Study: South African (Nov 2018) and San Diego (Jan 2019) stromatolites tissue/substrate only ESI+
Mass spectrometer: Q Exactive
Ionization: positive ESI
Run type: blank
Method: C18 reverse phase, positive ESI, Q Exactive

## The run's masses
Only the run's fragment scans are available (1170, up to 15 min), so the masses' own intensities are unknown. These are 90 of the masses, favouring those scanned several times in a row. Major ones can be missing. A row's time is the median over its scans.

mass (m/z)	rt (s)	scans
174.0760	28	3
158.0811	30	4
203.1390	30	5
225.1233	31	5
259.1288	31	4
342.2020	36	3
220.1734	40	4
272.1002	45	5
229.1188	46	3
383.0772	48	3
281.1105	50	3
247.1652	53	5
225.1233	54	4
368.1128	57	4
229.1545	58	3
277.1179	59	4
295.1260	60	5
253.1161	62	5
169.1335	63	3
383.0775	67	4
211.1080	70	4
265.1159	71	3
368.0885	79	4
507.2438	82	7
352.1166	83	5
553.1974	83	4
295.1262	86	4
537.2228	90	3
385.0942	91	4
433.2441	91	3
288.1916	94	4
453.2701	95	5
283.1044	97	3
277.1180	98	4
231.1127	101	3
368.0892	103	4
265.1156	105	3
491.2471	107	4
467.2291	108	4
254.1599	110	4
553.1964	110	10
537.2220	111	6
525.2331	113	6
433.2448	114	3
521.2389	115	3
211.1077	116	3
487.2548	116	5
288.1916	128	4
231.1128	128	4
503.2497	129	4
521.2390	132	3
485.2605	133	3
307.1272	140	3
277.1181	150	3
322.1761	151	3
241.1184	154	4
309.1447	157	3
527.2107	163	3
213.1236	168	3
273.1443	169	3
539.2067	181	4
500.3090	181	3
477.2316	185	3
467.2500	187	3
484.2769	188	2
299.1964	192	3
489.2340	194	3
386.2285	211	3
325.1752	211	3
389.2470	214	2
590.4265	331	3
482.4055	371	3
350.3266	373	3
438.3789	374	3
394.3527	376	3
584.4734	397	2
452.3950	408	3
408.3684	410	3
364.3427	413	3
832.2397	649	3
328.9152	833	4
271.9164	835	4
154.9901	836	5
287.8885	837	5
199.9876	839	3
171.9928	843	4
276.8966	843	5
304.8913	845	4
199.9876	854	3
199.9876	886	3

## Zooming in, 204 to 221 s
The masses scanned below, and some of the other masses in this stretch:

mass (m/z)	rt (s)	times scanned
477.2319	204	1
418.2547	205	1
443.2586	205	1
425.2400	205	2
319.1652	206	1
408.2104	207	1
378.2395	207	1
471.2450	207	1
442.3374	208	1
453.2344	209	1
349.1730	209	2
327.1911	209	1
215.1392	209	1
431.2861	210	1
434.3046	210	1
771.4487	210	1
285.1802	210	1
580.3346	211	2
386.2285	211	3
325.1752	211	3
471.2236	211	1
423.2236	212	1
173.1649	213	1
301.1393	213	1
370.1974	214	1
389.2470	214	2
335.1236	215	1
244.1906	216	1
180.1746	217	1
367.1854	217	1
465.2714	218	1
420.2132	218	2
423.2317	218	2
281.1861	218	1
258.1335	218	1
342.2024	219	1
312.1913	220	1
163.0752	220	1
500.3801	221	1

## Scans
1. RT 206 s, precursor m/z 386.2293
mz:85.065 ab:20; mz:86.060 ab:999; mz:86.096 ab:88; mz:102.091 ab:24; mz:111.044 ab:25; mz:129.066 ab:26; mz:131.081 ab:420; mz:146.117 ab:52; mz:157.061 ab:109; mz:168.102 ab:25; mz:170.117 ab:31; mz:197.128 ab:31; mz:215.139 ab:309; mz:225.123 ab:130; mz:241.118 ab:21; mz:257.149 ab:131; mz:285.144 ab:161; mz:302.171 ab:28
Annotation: Ion formula probably C18H32N3O6+. Confidence 0.60.
Annotated peaks:
m/z 86.060 C4H8NO+
m/z 86.096 C5H12N+
m/z 131.081 C5H11N2O2+
m/z 146.117 C7H16NO2+
m/z 157.061 C6H9N2O3+
m/z 215.139 C10H19N2O3+
m/z 225.123 C11H17N2O3+
m/z 257.149 C12H21N2O4+
m/z 285.144 C13H21N2O5+

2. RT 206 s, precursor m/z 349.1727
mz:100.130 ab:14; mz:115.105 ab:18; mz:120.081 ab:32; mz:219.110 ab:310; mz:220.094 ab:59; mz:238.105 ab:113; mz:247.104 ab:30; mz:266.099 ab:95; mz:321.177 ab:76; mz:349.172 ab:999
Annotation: Ion formula probably C16H26N2NaO5+. This scan alone may not settle the call. Confidence 0.69.
Annotated peaks:
m/z 120.081 C8H10N+
m/z 219.110 C10H16N2NaO2+
m/z 220.094 C10H15NNaO3+
m/z 238.105 C10H17NNaO4+
m/z 247.104 C11H16N2NaO3+
m/z 266.099 C11H17NNaO5+ loss of C5H9N
m/z 321.177 C15H26N2NaO4+ loss of CO
m/z 349.172 C16H26N2NaO5+ precursor

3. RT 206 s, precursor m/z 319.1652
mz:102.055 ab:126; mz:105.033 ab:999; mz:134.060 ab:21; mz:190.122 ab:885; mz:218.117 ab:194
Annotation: Likely formula C17H22N2O4 ([M+H]+, ion C17H23N2O4+). Confidence 0.91.
Candidates for C17H22N2O4 [M+H]+, with the chance of each:
CC(C)CC(NC(=O)c1ccccc1)C(=O)NC1COCC1=O (27%)
something else (73%)
Annotated peaks:
m/z 102.055 C4H8NO2+
m/z 105.033 C7H5O+
m/z 190.122 C12H16NO+
m/z 218.117 C13H16NO2+

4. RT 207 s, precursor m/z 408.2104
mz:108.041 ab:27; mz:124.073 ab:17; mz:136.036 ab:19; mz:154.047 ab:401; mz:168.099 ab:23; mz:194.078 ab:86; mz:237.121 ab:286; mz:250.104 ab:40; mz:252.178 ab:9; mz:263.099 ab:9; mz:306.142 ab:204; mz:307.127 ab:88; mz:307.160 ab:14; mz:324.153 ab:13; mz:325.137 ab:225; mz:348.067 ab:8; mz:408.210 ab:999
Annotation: Ion formula probably C18H31N3NaO6+. Confidence 0.73.
Candidates for C18H31N3O6 [M+Na]+, with the chance of each:
Propioxatin B, CC(C)CC(CC(=O)NO)C(=O)N1CCCC1C(=O)NC(C(=O)O)C(C)C (37%)
CCCCC(CC(=O)NO)C(=O)N1CCCC1C(=O)NC(C(=O)O)C(C)C (in silico) (5%)
something else (58%)
Annotated peaks:
m/z 108.041 C4H7NNaO+
m/z 124.073 C5H11NNaO+
m/z 136.036 C5H7NNaO2+
m/z 154.047 C5H9NNaO3+
m/z 168.099 C7H15NNaO2+
m/z 194.078 C8H13NNaO3+
m/z 237.121 C10H18N2NaO3+
m/z 306.142 C13H21N3NaO4+
m/z 325.137 C13H22N2NaO6+ loss of C5H9N
m/z 408.210 C18H31N3NaO6+ precursor

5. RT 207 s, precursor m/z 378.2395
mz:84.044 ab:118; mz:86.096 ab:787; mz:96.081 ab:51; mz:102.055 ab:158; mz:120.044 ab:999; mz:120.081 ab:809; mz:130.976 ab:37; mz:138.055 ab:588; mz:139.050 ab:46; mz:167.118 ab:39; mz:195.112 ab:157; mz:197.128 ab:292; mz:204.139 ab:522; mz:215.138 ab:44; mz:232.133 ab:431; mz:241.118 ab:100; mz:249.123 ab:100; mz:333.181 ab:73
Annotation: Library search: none. Formula candidates: C20H32N3O4+ 0.51. If right, neutral C20H31N3O4, [M+H]+. Under C20H32N3O4+: peaks explained: 333.181 C18H25N2O4+, 249.123 C13H17N2O3+, 241.118 C11H17N2O4+, 232.133 C14H18NO2+, 204.139 C13H18NO+, 197.128 C10H17N2O2+, 195.112 C10H15N2O2+, 139.050 C6H7N2O2+, 138.055 C7H8NO2+, 120.081 C8H10N+, 120.044 C7H6NO+, 102.055 C4H8NO2+, 96.081 C6H10N+, 86.096 C5H12N+, 84.044 C4H6NO+.

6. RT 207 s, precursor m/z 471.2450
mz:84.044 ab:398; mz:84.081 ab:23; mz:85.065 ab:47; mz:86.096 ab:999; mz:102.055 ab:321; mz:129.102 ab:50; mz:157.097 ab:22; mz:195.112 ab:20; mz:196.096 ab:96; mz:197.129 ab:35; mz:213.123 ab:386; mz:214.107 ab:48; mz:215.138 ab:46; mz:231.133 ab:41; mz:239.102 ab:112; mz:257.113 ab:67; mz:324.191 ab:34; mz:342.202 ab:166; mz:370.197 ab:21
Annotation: Ion formula probably C21H35N4O8+. Confidence 0.77.
Annotated peaks:
m/z 84.044 C4H6NO+
m/z 85.065 C5H9O+
m/z 86.096 C5H12N+
m/z 102.055 C4H8NO2+
m/z 129.102 C6H13N2O+
m/z 196.096 C10H14NO3+
m/z 213.123 C10H17N2O3+
m/z 214.107 C10H16NO4+
m/z 215.138 C10H19N2O3+
m/z 231.133 C10H19N2O4+
m/z 239.102 C11H15N2O4+
m/z 257.113 C11H17N2O5+
m/z 342.202 C16H28N3O5+

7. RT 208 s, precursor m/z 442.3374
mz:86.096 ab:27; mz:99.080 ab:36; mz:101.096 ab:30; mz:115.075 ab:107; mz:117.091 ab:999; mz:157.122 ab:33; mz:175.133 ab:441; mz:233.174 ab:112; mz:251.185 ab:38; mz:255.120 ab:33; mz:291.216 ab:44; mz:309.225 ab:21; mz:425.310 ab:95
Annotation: Likely PPG (7), CC(O)COC(C)COC(C)COC(C)COC(C)COC(C)COC(C)CO (C21H44O8, [M+NH4]+). Confidence 0.76. Class: Organooxygen compounds.
Candidates for C21H44O8 [M+NH4]+, with the chance of each:
PPG (7), CC(O)COC(C)COC(C)COC(C)COC(C)COC(C)COC(C)CO (76%)
CC(O)COCC(C)OCC(C)OCC(C)OCC(C)OCC(C)OCC(C)O (4%)
something else (20%)
Annotated peaks:
m/z 115.075 C6H11O2+
m/z 117.091 C6H13O2+
m/z 175.133 C9H19O3+
m/z 233.174 C12H25O4+
m/z 425.310 C21H45O8+ loss of NH3

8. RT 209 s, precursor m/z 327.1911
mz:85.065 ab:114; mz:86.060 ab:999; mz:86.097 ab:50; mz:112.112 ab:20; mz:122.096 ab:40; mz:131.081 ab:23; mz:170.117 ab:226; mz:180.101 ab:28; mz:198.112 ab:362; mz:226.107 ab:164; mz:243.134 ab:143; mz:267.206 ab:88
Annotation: Ion formula probably C16H27N2O5+. Another ion of the same compound would help confirm this. Confidence 0.72.
Annotated peaks:
m/z 85.065 C5H9O+
m/z 86.060 C4H8NO+
m/z 86.097 C5H12N+
m/z 122.096 C8H12N+
m/z 170.117 C9H16NO2+
m/z 198.112 C10H16NO3+
m/z 226.107 C11H16NO4+
m/z 243.134 C11H19N2O4+ loss of C5H8O

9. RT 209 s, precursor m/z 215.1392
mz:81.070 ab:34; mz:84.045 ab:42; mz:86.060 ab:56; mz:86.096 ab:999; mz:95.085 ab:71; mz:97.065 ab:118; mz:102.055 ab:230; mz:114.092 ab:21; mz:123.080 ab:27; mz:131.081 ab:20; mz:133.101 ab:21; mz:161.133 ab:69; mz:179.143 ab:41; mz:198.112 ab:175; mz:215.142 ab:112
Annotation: Ion formula C10H19N2O3+; adduct and structure open. Confidence 1.00. Class: Carboxylic acids and derivatives.
Annotated peaks:
m/z 84.045 C4H6NO+
m/z 86.060 C4H8NO+
m/z 86.096 C5H12N+
m/z 95.085 C7H11+
m/z 97.065 C6H9O+
m/z 102.055 C4H8NO2+
m/z 198.112 C10H16NO3+ loss of NH3

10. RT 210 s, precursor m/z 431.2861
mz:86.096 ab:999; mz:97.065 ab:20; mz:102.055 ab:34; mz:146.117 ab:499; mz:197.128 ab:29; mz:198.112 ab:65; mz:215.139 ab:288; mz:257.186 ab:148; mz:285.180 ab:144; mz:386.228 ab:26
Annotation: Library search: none. Formula candidates: C20H39N4O6+ 0.54. If right, neutral C20H38N4O6, [M+H]+. Under C20H39N4O6+: assigned product ions: 285.180 C14H25N2O4+, 257.186 C13H25N2O3+, 215.139 C10H19N2O3+, 198.112 C10H16NO3+, 146.117 C7H16NO2+, 86.096 C5H12N+.

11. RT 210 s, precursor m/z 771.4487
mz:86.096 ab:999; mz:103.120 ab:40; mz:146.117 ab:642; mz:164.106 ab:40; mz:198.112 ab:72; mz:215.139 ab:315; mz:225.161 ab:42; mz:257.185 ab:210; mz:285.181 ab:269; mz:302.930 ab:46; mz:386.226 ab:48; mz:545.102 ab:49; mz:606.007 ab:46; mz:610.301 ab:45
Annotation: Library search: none. No formula scored well. Low-mass fragments fit 146.117 C7H16NO2+, 86.096 C5H12N+. Commonly read as 86.096 (leucine or isoleucine immonium), though other structures fit.

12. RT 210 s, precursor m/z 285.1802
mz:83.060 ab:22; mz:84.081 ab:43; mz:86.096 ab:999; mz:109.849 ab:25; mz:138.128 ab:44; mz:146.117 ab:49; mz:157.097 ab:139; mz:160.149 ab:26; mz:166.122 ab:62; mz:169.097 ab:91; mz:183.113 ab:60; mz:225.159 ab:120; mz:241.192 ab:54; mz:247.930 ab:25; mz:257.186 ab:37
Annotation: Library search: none. Formula candidates: C14H25N2O4+ 0.52. If right, neutral C14H24N2O4, [M+H]+. Under C14H25N2O4+: fragments: 225.159 C12H21N2O2+, 183.113 C9H15N2O2+, 169.097 C8H13N2O2+, 166.122 C10H16NO+, 157.097 C7H13N2O2+, 146.117 C7H16NO2+, 138.128 C9H16N+, 86.096 C5H12N+, 84.081 C5H10N+. Losses from the precursor: C2H4O2 to 225.159.

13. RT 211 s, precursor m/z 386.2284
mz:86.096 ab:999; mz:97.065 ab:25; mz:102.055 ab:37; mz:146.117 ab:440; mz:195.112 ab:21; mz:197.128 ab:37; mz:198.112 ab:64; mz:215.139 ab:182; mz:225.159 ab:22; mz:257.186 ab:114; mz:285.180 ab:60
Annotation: Ion formula C18H32N3O6+; adduct and structure open. Confidence 0.96. Class: Carboxylic acids and derivatives.
Annotated peaks:
m/z 86.096 C5H12N+
m/z 146.117 C7H16NO2+
m/z 198.112 C10H16NO3+
m/z 215.139 C10H19N2O3+
m/z 257.186 C13H25N2O3+
m/z 285.180 C14H25N2O4+

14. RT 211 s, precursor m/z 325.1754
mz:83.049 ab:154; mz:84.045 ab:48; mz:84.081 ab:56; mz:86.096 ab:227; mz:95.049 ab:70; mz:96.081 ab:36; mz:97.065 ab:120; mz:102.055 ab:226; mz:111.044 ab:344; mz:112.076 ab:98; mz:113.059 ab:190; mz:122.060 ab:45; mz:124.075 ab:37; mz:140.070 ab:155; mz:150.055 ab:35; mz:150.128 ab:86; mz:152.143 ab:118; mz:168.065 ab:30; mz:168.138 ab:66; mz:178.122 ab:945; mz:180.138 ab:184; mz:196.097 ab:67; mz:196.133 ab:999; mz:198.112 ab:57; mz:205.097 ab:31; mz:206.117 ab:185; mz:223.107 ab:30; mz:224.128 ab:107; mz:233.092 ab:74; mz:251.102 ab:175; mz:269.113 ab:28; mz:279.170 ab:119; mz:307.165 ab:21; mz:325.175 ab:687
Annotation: Ion formula probably C16H25N2O5+. Confidence 0.84.
Annotated peaks:
m/z 83.049 C5H7O+
m/z 84.045 C4H6NO+
m/z 84.081 C5H10N+
m/z 86.096 C5H12N+
m/z 95.049 C6H7O+
m/z 97.065 C6H9O+
m/z 102.055 C4H8NO2+
m/z 111.044 C6H7O2+
m/z 112.076 C6H10NO+
m/z 113.059 C6H9O2+
m/z 122.060 C7H8NO+
m/z 140.070 C7H10NO2+
m/z 150.128 C10H16N+
m/z 152.143 C10H18N+
m/z 168.138 C10H18NO+
m/z 178.122 C11H16NO+
m/z 180.138 C11H18NO+
m/z 196.097 C10H14NO3+
m/z 196.133 C11H18NO2+
m/z 198.112 C10H16NO3+
m/z 206.117 C12H16NO2+
m/z 224.128 C12H18NO3+
m/z 251.102 C12H15N2O4+ loss of C4H10O
m/z 279.170 C15H23N2O3+ loss of CH2O2
m/z 325.175 C16H25N2O5+ precursor

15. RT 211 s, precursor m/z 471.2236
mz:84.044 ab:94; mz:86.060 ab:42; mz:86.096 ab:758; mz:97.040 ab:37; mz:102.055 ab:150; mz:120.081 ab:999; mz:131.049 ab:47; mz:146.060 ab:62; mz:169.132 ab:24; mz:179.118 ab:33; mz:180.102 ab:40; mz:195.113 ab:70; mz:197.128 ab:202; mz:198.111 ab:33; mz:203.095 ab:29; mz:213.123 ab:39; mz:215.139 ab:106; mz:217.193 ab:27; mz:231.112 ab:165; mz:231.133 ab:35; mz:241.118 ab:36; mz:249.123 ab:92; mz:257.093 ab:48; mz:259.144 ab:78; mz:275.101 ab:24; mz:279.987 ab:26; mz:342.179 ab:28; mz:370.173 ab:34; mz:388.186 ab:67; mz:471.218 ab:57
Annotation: Ion formula probably C24H31N4O6+. Confidence 0.69.
Annotated peaks:
m/z 84.044 C4H6NO+
m/z 86.060 C4H8NO+
m/z 86.096 C5H12N+
m/z 102.055 C4H8NO2+
m/z 120.081 C8H10N+
m/z 131.049 C9H7O+
m/z 146.060 C9H8NO+
m/z 180.102 C10H14NO2+
m/z 195.113 C10H15N2O2+
m/z 197.128 C10H17N2O2+
m/z 215.139 C10H19N2O3+
m/z 231.112 C13H15N2O2+
m/z 249.123 C13H17N2O3+
m/z 257.093 C14H13N2O3+
m/z 259.144 C15H19N2O2+
m/z 388.186 C20H26N3O5+ loss of C4H5NO
m/z 471.218 C24H31N4O6+ precursor

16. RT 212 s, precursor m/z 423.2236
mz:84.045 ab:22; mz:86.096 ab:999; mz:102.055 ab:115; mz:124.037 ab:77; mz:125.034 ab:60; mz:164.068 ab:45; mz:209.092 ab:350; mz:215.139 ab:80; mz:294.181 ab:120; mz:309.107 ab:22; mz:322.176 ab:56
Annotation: Ion formula probably C20H31N4O6+. Confidence 0.56.
Annotated peaks:
m/z 86.096 C5H12N+
m/z 102.055 C4H8NO2+
m/z 125.034 C5H5N2O2+
m/z 209.092 C10H13N2O3+
m/z 215.139 C10H19N2O3+
m/z 294.181 C15H24N3O3+
m/z 322.176 C16H24N3O4+

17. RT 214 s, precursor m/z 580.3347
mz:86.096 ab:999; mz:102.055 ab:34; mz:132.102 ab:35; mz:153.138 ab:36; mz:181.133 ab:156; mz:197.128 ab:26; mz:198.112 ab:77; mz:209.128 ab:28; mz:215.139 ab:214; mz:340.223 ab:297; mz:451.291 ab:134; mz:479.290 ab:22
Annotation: Ion formula probably C28H46N5O8+. Confidence 0.61.
Annotated peaks:
m/z 86.096 C5H12N+
m/z 181.133 C10H17N2O+
m/z 198.112 C10H16NO3+
m/z 215.139 C10H19N2O3+
m/z 340.223 C17H30N3O4+
m/z 451.291 C23H39N4O5+

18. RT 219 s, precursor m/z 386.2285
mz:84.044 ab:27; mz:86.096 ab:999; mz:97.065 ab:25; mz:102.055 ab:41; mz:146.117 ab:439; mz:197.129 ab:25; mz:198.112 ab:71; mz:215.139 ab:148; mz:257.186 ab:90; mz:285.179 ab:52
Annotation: Ion formula C18H32N3O6+; adduct and structure open. Confidence 0.96. Class: Carboxylic acids and derivatives.
Annotated peaks:
m/z 86.096 C5H12N+
m/z 102.055 C4H8NO2+
m/z 146.117 C7H16NO2+
m/z 198.112 C10H16NO3+
m/z 215.139 C10H19N2O3+
m/z 257.186 C13H25N2O3+

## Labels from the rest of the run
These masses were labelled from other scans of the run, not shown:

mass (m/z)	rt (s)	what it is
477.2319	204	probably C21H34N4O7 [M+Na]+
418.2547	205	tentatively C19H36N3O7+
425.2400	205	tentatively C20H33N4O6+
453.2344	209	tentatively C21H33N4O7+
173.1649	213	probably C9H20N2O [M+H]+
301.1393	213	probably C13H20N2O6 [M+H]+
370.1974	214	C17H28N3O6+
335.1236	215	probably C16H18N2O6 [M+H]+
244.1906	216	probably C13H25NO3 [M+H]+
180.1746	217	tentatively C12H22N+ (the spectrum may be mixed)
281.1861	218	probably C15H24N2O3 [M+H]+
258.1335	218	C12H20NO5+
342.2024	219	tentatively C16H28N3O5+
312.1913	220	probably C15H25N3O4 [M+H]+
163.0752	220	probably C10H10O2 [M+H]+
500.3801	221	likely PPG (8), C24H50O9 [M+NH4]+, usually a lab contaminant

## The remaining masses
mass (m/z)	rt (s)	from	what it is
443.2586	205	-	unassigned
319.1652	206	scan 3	probably C17H22N2O4 [M+H]+
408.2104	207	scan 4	tentatively C18H31N3NaO6+
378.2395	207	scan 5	unassigned
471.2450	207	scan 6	tentatively C21H35N4O8+
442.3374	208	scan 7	likely PPG (7), C21H44O8 [M+NH4]+, usually a lab contaminant
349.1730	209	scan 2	tentatively C16H26N2NaO5+
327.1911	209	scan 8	tentatively C16H27N2O5+
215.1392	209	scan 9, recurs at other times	C10H19N2O3+ (perhaps background, or a peak's tail)
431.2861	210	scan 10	unassigned
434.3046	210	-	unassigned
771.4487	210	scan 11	unassigned
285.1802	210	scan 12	unassigned
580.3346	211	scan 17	tentatively C28H46N5O8+
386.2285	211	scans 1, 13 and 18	tentatively C18H32N3O6+
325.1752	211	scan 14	tentatively C16H25N2O5+
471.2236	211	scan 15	tentatively C24H31N4O6+
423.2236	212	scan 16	tentatively C20H31N4O6+
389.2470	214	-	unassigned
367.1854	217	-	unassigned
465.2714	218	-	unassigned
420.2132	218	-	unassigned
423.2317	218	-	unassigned